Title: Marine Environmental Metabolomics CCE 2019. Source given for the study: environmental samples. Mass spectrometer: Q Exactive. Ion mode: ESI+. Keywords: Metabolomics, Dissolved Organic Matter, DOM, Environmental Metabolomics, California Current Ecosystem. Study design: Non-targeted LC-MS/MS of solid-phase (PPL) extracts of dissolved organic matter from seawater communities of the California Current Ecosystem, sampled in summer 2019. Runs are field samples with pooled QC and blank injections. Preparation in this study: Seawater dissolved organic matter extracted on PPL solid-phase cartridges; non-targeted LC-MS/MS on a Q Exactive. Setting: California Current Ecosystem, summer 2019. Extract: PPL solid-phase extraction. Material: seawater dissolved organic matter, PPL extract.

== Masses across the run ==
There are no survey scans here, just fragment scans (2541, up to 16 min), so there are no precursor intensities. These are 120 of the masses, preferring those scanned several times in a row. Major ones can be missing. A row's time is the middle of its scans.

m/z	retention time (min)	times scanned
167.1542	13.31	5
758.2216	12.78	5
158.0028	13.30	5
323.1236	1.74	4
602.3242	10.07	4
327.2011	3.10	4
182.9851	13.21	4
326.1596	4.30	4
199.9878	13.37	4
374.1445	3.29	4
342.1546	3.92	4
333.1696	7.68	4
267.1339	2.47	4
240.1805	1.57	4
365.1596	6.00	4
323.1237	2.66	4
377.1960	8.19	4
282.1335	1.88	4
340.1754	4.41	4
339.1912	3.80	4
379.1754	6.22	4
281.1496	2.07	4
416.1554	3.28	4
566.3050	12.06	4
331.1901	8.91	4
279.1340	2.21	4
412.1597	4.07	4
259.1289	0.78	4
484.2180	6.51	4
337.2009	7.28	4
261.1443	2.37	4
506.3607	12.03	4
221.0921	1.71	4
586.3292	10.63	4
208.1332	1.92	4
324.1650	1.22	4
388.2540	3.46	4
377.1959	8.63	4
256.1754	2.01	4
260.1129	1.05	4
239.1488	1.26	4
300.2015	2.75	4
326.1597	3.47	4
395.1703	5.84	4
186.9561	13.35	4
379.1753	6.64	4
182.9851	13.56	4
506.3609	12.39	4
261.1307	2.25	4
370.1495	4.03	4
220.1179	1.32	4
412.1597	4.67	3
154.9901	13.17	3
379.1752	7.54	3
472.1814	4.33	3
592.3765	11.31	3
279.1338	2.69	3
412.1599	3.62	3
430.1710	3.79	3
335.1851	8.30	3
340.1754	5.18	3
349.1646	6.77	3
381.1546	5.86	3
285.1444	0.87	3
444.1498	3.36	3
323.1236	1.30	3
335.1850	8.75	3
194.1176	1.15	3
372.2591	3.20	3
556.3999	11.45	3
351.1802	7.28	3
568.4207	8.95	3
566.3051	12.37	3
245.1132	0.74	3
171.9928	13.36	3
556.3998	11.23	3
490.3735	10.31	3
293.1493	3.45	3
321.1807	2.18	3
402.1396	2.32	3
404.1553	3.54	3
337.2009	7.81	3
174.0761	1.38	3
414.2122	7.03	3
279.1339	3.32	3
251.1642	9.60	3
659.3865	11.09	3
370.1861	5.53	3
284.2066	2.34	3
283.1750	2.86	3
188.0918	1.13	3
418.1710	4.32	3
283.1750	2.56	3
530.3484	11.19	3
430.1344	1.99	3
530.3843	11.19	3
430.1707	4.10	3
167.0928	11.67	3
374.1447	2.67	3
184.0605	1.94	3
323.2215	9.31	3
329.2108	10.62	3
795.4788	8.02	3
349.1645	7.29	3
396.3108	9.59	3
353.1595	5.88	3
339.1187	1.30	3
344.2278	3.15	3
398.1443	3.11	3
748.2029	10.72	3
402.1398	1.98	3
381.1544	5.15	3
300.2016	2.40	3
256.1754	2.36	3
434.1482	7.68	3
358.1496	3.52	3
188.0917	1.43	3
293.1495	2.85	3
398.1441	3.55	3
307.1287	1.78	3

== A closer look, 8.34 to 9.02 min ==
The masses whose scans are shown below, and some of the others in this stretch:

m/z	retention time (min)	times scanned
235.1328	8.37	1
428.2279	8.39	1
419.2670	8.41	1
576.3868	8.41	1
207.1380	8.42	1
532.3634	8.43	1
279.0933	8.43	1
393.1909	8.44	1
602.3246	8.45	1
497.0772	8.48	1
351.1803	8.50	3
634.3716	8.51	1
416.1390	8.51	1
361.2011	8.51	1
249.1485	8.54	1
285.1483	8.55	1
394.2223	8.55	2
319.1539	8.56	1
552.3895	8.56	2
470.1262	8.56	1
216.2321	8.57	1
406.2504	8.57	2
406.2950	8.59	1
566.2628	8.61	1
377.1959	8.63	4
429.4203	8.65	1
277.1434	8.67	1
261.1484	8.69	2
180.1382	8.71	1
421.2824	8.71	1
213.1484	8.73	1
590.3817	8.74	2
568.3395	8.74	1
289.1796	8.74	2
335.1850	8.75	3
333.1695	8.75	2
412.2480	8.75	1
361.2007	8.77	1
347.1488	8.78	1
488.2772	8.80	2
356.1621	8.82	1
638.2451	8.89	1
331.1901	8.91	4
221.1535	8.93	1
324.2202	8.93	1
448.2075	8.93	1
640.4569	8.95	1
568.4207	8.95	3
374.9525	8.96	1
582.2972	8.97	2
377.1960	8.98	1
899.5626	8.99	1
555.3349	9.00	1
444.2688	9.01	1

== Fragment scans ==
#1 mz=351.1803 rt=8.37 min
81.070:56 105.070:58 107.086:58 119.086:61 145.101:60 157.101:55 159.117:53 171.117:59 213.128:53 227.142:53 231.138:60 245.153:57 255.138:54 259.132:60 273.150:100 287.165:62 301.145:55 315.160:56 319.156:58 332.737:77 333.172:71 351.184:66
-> Likely formula C19H26O6 ([M+H]+, ion C19H27O6+). Confidence 0.88.
Peaks:
  m/z 81.070 C6H9+
  m/z 105.070 C8H9+
  m/z 107.086 C8H11+
  m/z 119.086 C9H11+
  m/z 157.101 C12H13+
  m/z 159.117 C12H15+
  m/z 171.117 C13H15+
  m/z 213.128 C15H17O+
  m/z 231.138 C15H19O2+
  m/z 245.153 C16H21O2+
  m/z 255.138 C17H19O2+
  m/z 273.150 C17H21O3+ loss of C2H6O3
  m/z 287.165 C18H23O3+ loss of CH2O2 + H2O
  m/z 301.145 C18H21O4+
  m/z 315.160 C19H23O4+ loss of 2 H2O
  m/z 351.184 precursor

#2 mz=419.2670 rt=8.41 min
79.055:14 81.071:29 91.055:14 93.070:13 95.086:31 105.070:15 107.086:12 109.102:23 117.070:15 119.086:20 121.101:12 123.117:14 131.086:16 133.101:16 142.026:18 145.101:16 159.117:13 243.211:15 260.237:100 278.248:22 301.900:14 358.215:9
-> Likely formula C20H39N2O5P ([M+H]+, ion C20H40N2O5P+). Confidence 0.89. Class: Organic phosphoric acids and derivatives.
Ranked candidates for C20H39N2O5P [M+H]+:
  CCCCCCCC=CC=CCCC=CC(O)C(N)COP(=O)(O)OCCN (in silico): 18%
  none of these: 82%
Peaks:
  m/z 79.055 C6H7+
  m/z 81.071 C6H9+
  m/z 91.055 C7H7+
  m/z 93.070 C7H9+
  m/z 95.086 C7H11+
  m/z 105.070 C8H9+
  m/z 107.086 C8H11+
  m/z 109.102 C8H13+
  m/z 117.070 C9H9+
  m/z 119.086 C9H11+
  m/z 121.101 C9H13+
  m/z 123.117 C9H15+
  m/z 131.086 C10H11+
  m/z 133.101 C10H13+
  m/z 142.026 C2H9NO4P+
  m/z 159.117 C12H15+
  m/z 243.211 C18H27+
  m/z 260.237 C18H30N+
  m/z 278.248 C18H32NO+
  m/z 358.215 C18H33NO4P+ loss of C2H7NO

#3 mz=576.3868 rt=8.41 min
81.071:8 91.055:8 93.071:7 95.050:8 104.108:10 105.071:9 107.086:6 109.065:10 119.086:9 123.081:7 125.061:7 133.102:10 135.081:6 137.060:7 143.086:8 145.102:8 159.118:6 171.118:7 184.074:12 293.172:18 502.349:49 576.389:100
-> Likely formula C31H55NO7 ([M+Na]+, ion C31H55NNaO7+). A better scan would help confirm this. Confidence 0.83.
Peaks:
  m/z 81.071 C6H9+
  m/z 91.055 C7H7+
  m/z 93.071 C7H9+
  m/z 95.050 C6H7O+
  m/z 104.108 C5H14NO+
  m/z 105.071 C8H9+
  m/z 107.086 C8H11+
  m/z 109.065 C7H9O+
  m/z 119.086 C9H11+
  m/z 123.081 C8H11O+
  m/z 125.061 C7H9O2+
  m/z 133.102 C10H13+
  m/z 135.081 C9H11O+
  m/z 137.060 C8H9O2+
  m/z 143.086 C11H11+
  m/z 159.118 C12H15+
  m/z 171.118 C13H15+
  m/z 576.389 precursor

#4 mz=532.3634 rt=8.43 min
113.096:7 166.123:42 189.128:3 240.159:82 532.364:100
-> Ion formula probably C31H50NO6+. Confidence 0.61.
Peaks:
  m/z 113.096 C7H13O+
  m/z 166.123 C10H16NO+
  m/z 189.128 C13H17O+
  m/z 240.159 C13H22NO3+
  m/z 532.364 precursor

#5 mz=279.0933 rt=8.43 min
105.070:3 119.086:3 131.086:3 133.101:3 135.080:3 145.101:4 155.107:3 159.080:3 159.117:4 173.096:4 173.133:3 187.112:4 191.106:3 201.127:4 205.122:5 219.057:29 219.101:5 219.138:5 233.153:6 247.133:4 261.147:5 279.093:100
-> Composition C18H16OP+; not identified further.

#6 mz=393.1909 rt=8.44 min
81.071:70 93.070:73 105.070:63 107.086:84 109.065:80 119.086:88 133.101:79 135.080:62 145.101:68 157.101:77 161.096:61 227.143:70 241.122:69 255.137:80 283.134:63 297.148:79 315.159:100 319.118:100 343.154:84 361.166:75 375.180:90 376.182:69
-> Likely formula C21H28O7 ([M+H]+, ion C21H29O7+). Confidence 0.80.
Peaks:
  m/z 81.071 C6H9+
  m/z 93.070 C7H9+
  m/z 105.070 C8H9+
  m/z 107.086 C8H11+
  m/z 109.065 C7H9O+
  m/z 119.086 C9H11+
  m/z 133.101 C10H13+
  m/z 135.080 C9H11O+
  m/z 157.101 C12H13+
  m/z 161.096 C11H13O+
  m/z 227.143 C16H19O+
  m/z 241.122 C16H17O2+
  m/z 283.134 C18H19O3+
  m/z 297.148 C19H21O3+
  m/z 315.159 C19H23O4+ loss of C2H6O3
  m/z 319.118 C17H19O6+ loss of C4H10O
  m/z 343.154 C20H23O5+
  m/z 361.166 C20H25O6+ loss of CH4O

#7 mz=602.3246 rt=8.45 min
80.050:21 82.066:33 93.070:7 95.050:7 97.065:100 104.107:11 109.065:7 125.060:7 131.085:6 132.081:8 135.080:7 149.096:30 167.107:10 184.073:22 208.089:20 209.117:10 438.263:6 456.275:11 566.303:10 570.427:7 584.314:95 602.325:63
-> Formula candidates: C33H49NO7P+, score 0.60. If right, neutral C33H48NO7P, [M+H]+. Assuming C33H49NO7P+: fragment formulas: 584.314 C33H47NO6P+, 566.303 C33H45NO5P+, 438.263 C20H41NO7P+, 209.117 C12H17O3+, 184.073 C5H15NO4P+, 167.107 C10H15O2+, 149.096 C10H13O+, 135.080 C9H11O+, 132.081 C9H10N+, 131.085 C10H11+, 125.060 C7H9O2+, 109.065 C7H9O+, 104.107 C5H14NO+, 97.065 C6H9O+, 95.050 C6H7O+, 93.070 C7H9+, 82.066 C5H8N+, 80.050 C5H6N+.

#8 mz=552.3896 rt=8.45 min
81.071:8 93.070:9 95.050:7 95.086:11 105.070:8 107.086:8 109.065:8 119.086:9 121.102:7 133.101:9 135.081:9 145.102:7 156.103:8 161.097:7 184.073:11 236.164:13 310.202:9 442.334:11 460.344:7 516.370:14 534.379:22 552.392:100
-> Mass differences fit 2 H2O to 516.370. Small ions: 156.103 C8H14NO2+, 135.081 C9H11O+, 121.102 C9H13+, 119.086 C9H11+, 109.065 C7H9O+, 107.086 C8H11+, 105.070 C8H9+, 95.086 C7H11+, 93.070 C7H9+.

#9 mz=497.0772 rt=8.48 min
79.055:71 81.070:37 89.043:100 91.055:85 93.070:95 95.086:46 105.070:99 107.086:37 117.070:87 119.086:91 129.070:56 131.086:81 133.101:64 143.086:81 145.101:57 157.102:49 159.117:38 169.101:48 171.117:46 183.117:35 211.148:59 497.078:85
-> Small ions: 171.117 C13H15+, 159.117 C12H15+, 157.102 C12H13+, 143.086 C11H11+, 133.101 C10H13+, 131.086 C10H11+, 129.070 C10H9+, 119.086 C9H11+, 117.070 C9H9+, 107.086 C8H11+, 105.070 C8H9+, 95.086 C7H11+, 93.070 C7H9+, 91.055 C7H7+, 81.070 C6H9+, 79.055 C6H7+.

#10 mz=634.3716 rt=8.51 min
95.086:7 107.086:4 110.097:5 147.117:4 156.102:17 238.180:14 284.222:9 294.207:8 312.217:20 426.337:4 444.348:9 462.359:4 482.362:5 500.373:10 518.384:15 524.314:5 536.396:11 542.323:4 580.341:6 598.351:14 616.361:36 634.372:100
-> Mass differences fit 2 H2O to 598.351, 3 H2O to 580.341, H3PO4 to 536.396. Small ions: 156.102 C8H14NO2+, 147.117 C11H15+, 110.097 C7H12N+, 107.086 C8H11+, 95.086 C7H11+.

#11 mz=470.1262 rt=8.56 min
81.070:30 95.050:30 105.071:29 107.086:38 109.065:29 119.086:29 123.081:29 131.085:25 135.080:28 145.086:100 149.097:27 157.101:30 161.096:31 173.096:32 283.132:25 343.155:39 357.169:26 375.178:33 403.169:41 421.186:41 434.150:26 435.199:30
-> Mass differences fit HCl to 434.150. Small ions: 173.096 C12H13O+, 149.097 C10H13O+, 135.080 C9H11O+, 123.081 C8H11O+, 119.086 C9H11+, 109.065 C7H9O+, 107.086 C8H11+, 105.071 C8H9+, 95.050 C6H7O+, 81.070 C6H9+.

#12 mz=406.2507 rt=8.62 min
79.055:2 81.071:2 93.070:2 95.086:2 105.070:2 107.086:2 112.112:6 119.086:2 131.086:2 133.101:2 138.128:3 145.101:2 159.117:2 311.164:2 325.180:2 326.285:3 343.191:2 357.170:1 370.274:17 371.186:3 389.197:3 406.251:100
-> Formula candidates: C24H37ClNO2+, score 0.19. Mass differences fit HCl to 370.274, HPO3 to 326.285. Small ions: 159.117 C12H15+, 138.128 C9H16N+, 133.101 C10H13+, 131.086 C10H11+, 119.086 C9H11+, 112.112 C7H14N+, 107.086 C8H11+, 105.070 C8H9+, 95.086 C7H11+, 93.070 C7H9+, 81.071 C6H9+.

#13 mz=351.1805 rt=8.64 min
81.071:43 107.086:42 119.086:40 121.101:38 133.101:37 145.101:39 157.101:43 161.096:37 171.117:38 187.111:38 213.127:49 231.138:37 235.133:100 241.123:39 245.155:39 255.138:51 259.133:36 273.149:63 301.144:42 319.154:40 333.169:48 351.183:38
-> Likely formula C19H26O6 ([M+H]+, ion C19H27O6+). Confidence 0.86.
Peaks:
  m/z 81.071 C6H9+
  m/z 107.086 C8H11+
  m/z 119.086 C9H11+
  m/z 121.101 C9H13+
  m/z 133.101 C10H13+
  m/z 157.101 C12H13+
  m/z 161.096 C11H13O+
  m/z 171.117 C13H15+
  m/z 187.111 C13H15O+
  m/z 213.127 C15H17O+
  m/z 231.138 C15H19O2+
  m/z 235.133 C14H19O3+
  m/z 241.123 C16H17O2+
  m/z 245.155 C16H21O2+
  m/z 255.138 C17H19O2+
  m/z 259.133 C16H19O3+ loss of C3H8O3
  m/z 273.149 C17H21O3+ loss of C2H6O3
  m/z 301.144 C18H21O4+
  m/z 319.154 C18H23O5+ loss of CH4O
  m/z 351.183 precursor

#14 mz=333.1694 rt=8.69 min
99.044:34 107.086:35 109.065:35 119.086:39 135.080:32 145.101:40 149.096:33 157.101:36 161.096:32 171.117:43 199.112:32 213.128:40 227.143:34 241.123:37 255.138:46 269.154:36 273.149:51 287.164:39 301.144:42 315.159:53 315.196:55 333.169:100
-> Composition C19H25O5+; not identified further. Confidence 1.00.
Peaks:
  m/z 99.044 C5H7O2+
  m/z 107.086 C8H11+
  m/z 109.065 C7H9O+
  m/z 119.086 C9H11+
  m/z 135.080 C9H11O+
  m/z 149.096 C10H13O+
  m/z 157.101 C12H13+
  m/z 161.096 C11H13O+
  m/z 171.117 C13H15+
  m/z 199.112 C14H15O+
  m/z 213.128 C15H17O+
  m/z 227.143 C16H19O+
  m/z 241.123 C16H17O2+ loss of C3H8O3
  m/z 255.138 C17H19O2+ loss of C2H6O3
  m/z 269.154 C18H21O2+ loss of CH2O2 + H2O
  m/z 273.149 C17H21O3+ loss of C2H4O2
  m/z 287.164 C18H23O3+ loss of CH2O2
  m/z 301.144 C18H21O4+ loss of CH4O
  m/z 315.159 C19H23O4+ loss of H2O
  m/z 333.169 precursor

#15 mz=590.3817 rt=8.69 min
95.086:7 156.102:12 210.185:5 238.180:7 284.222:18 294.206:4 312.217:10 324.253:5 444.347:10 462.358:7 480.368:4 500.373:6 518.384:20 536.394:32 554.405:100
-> Small ions: 156.102 C8H14NO2+, 95.086 C7H11+.

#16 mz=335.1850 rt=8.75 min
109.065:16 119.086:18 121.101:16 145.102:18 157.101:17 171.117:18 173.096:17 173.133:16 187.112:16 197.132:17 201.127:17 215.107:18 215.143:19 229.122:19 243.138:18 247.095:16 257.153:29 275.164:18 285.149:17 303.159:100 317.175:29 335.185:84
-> Composition C19H27O5+; not identified further. Confidence 1.00.
Peaks:
  m/z 109.065 C7H9O+
  m/z 119.086 C9H11+
  m/z 121.101 C9H13+
  m/z 157.101 C12H13+
  m/z 171.117 C13H15+
  m/z 173.096 C12H13O+
  m/z 173.133 C13H17+
  m/z 187.112 C13H15O+
  m/z 197.132 C15H17+
  m/z 201.127 C14H17O+
  m/z 215.107 C14H15O2+
  m/z 215.143 C15H19O+
  m/z 229.122 C15H17O2+
  m/z 243.138 C16H19O2+ loss of C3H8O3
  m/z 257.153 C17H21O2+ loss of C2H6O3
  m/z 275.164 C17H23O3+ loss of C2H4O2
  m/z 285.149 C18H21O3+
  m/z 317.175 C19H25O4+ loss of H2O
  m/z 335.185 precursor

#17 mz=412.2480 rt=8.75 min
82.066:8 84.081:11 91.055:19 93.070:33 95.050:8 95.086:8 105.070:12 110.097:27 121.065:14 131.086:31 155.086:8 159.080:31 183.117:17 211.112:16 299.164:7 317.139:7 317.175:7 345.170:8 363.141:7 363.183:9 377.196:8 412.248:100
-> Formula candidates: C25H34NO4+, score 0.85. If right, neutral C25H33NO4, [M+H]+. Assuming C25H34NO4+: fragment formulas: 317.175 C19H25O4+, 299.164 C19H23O3+, 211.112 C15H15O+, 183.117 C14H15+, 159.080 C11H11O+, 155.086 C12H11+, 131.086 C10H11+, 121.065 C8H9O+, 110.097 C7H12N+, 105.070 C8H9+, 95.086 C7H11+, 95.050 C6H7O+, 93.070 C7H9+, 91.055 C7H7+, 84.081 C5H10N+, 82.066 C5H8N+.

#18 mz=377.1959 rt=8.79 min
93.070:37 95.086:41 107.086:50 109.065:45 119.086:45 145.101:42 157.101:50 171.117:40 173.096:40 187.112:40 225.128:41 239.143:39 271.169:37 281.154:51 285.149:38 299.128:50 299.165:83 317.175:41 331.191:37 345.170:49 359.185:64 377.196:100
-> Likely formula C21H28O6 ([M+H]+, ion C21H29O6+). Confidence 0.87.
Peaks:
  m/z 93.070 C7H9+
  m/z 95.086 C7H11+
  m/z 107.086 C8H11+
  m/z 109.065 C7H9O+
  m/z 119.086 C9H11+
  m/z 157.101 C12H13+
  m/z 171.117 C13H15+
  m/z 173.096 C12H13O+
  m/z 187.112 C13H15O+
  m/z 225.128 C16H17O+
  m/z 239.143 C17H19O+
  m/z 281.154 C19H21O2+
  m/z 285.149 C18H21O3+ loss of C3H8O3
  m/z 299.128 C18H19O4+
  m/z 299.165 C19H23O3+ loss of C2H6O3
  m/z 317.175 C19H25O4+ loss of C2H4O2
  m/z 331.191 C20H27O4+ loss of CH2O2
  m/z 345.170 C20H25O5+ loss of CH4O
  m/z 377.196 precursor

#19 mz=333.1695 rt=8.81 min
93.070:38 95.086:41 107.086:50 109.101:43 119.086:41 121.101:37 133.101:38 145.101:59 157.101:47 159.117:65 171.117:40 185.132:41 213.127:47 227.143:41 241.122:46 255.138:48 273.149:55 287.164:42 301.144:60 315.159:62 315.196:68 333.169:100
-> Composition C19H25O5+; not identified further. Confidence 1.00.
Peaks:
  m/z 93.070 C7H9+
  m/z 95.086 C7H11+
  m/z 107.086 C8H11+
  m/z 109.101 C8H13+
  m/z 119.086 C9H11+
  m/z 121.101 C9H13+
  m/z 133.101 C10H13+
  m/z 157.101 C12H13+
  m/z 159.117 C12H15+
  m/z 171.117 C13H15+
  m/z 185.132 C14H17+
  m/z 213.127 C15H17O+
  m/z 227.143 C16H19O+
  m/z 241.122 C16H17O2+ loss of C3H8O3
  m/z 255.138 C17H19O2+ loss of C2H6O3
  m/z 273.149 C17H21O3+ loss of C2H4O2
  m/z 287.164 C18H23O3+ loss of CH2O2
  m/z 301.144 C18H21O4+ loss of CH4O
  m/z 333.169 precursor

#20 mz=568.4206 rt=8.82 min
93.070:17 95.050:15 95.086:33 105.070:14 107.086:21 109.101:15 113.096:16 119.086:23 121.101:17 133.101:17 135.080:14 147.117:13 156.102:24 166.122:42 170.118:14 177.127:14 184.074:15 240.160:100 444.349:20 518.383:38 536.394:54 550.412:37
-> Ion formula probably C32H58NO7+. Confidence 0.84.
Peaks:
  m/z 93.070 C7H9+
  m/z 95.050 C6H7O+
  m/z 95.086 C7H11+
  m/z 105.070 C8H9+
  m/z 107.086 C8H11+
  m/z 109.101 C8H13+
  m/z 113.096 C7H13O+
  m/z 119.086 C9H11+
  m/z 121.101 C9H13+
  m/z 133.101 C10H13+
  m/z 135.080 C9H11O+
  m/z 147.117 C11H15+
  m/z 156.102 C8H14NO2+
  m/z 166.122 C10H16NO+
  m/z 170.118 C9H16NO2+
  m/z 177.127 C12H17O+
  m/z 240.160 C13H22NO3+
  m/z 550.412 C32H56NO6+ loss of H2O

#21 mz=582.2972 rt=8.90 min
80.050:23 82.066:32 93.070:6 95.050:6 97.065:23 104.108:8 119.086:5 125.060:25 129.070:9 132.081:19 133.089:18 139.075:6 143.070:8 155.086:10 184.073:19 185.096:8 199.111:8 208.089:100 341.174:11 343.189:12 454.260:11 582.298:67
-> Small ions: 155.086 C12H11+, 132.081 C9H10N+, 129.070 C10H9+, 125.060 C7H9O2+, 119.086 C9H11+, 104.108 C5H14NO+, 97.065 C6H9O+, 95.050 C6H7O+, 93.070 C7H9+, 82.066 C5H8N+, 80.050 C5H6N+.

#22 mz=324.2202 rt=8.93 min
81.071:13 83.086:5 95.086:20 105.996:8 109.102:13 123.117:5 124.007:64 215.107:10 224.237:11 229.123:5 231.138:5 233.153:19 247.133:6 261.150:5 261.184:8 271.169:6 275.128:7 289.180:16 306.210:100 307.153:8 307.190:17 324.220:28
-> Likely formula C15H33NO4S ([M+H]+, ion C15H34NO4S+). Confidence 0.94.
Ranked candidates for C15H33NO4S [M+H]+:
  CCCCCCCCCCCCC(O)C(N)CS(=O)(=O)O (in silico): 13%
  CC(C)CCCCCCCCCC(O)C(N)CS(=O)(=O)O (in silico): 3%
  none of these: 84%
Peaks:
  m/z 81.071 C6H9+
  m/z 83.086 C6H11+
  m/z 95.086 C7H11+
  m/z 105.996 C2H4NO2S+
  m/z 109.102 C8H13+
  m/z 123.117 C9H15+
  m/z 124.007 C2H6NO3S+
  m/z 224.237 C15H30N+
  m/z 306.210 C15H32NO3S+ loss of H2O
  m/z 324.220 precursor

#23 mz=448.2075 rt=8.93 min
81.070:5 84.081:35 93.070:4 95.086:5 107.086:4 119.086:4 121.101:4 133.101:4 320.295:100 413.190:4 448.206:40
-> Small ions: 95.086 C7H11+, 84.081 C5H10N+.

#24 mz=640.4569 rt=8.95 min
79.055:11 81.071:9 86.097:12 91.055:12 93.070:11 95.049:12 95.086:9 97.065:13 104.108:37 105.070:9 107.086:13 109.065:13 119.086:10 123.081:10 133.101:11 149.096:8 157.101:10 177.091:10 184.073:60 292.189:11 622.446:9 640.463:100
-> Formula only (level 4): ion C39H62NO6+; adduct uncertain.
Peaks:
  m/z 79.055 C6H7+
  m/z 81.071 C6H9+
  m/z 86.097 C5H12N+
  m/z 91.055 C7H7+
  m/z 93.070 C7H9+
  m/z 95.049 C6H7O+
  m/z 95.086 C7H11+
  m/z 97.065 C6H9O+
  m/z 104.108 C5H14NO+
  m/z 105.070 C8H9+
  m/z 107.086 C8H11+
  m/z 109.065 C7H9O+
  m/z 119.086 C9H11+
  m/z 123.081 C8H11O+
  m/z 133.101 C10H13+
  m/z 149.096 C10H13O+
  m/z 157.101 C12H13+
  m/z 177.091 C11H13O2+
  m/z 640.463 precursor

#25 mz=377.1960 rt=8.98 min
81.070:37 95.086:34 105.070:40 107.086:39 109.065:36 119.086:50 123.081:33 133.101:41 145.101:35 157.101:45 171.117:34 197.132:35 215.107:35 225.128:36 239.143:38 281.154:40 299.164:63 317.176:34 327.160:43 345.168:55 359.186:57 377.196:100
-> Likely formula C21H28O6 ([M+H]+, ion C21H29O6+). Confidence 0.86.
Peaks:
  m/z 81.070 C6H9+
  m/z 95.086 C7H11+
  m/z 105.070 C8H9+
  m/z 107.086 C8H11+
  m/z 109.065 C7H9O+
  m/z 119.086 C9H11+
  m/z 123.081 C8H11O+
  m/z 133.101 C10H13+
  m/z 157.101 C12H13+
  m/z 171.117 C13H15+
  m/z 215.107 C14H15O2+
  m/z 225.128 C16H17O+
  m/z 239.143 C17H19O+
  m/z 281.154 C19H21O2+
  m/z 299.164 C19H23O3+ loss of C2H6O3
  m/z 317.176 C19H25O4+ loss of C2H4O2
  m/z 327.160 C20H23O4+
  m/z 359.186 C21H27O5+ loss of H2O
  m/z 377.196 precursor

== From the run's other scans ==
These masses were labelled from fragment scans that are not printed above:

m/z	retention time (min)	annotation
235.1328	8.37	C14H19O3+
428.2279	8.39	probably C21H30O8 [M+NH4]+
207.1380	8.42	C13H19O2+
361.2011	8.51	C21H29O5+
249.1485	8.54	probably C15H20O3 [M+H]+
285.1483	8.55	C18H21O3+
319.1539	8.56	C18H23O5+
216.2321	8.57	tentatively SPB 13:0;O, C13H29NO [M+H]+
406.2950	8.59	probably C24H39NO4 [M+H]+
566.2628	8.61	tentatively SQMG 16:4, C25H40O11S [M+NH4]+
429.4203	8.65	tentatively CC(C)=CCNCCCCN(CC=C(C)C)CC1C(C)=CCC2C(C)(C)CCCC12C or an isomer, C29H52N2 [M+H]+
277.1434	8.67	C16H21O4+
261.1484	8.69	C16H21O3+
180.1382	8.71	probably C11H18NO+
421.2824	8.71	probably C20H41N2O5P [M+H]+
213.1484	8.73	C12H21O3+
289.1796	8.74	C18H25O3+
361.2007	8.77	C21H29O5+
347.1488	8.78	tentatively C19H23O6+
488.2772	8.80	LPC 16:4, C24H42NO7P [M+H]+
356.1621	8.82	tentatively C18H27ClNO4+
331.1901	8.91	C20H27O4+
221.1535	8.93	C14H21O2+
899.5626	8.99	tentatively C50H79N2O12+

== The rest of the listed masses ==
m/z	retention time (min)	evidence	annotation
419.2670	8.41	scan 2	probably C20H39N2O5P [M+H]+
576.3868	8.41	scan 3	probably C31H55NO7 [M+Na]+
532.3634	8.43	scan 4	tentatively C31H50NO6+
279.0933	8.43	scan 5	probably C18H16OP+
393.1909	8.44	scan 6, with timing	probably [M+H-H2O]+ of the molecule that gives 428.2279 (C21H30O8)
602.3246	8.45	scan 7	no label
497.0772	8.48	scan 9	no label
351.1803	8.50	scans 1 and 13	probably C19H26O6 [M+H]+
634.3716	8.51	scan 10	no label
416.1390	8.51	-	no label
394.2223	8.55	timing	probably [M+NH4]+ of the molecule that gives 377.1959 (C21H28O6)
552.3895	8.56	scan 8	no label
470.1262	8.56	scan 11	no label
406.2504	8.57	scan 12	no label
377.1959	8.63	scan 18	probably C21H28O6 [M+H]+
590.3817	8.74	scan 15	no label
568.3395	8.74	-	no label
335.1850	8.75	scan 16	C19H27O5+
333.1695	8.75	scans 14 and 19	C19H25O5+
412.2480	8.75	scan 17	no label
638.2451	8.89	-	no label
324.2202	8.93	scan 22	probably C15H33NO4S [M+H]+
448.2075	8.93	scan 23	no label
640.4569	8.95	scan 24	C39H62NO6+
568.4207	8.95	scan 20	tentatively C32H58NO7+
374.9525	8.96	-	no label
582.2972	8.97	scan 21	no label
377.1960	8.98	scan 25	probably C21H28O6 [M+H]+
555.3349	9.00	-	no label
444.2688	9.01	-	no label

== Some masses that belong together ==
- At 8.39 min, 2 masses probably come from one molecule, C21H30O8: 428.2279 [M+NH4]+ and 393.1909 [M+H-H2O]+.
- At 8.63 min, 2 masses probably come from one molecule, C21H28O6: 377.1959 [M+H]+ and 394.2223 [M+NH4]+.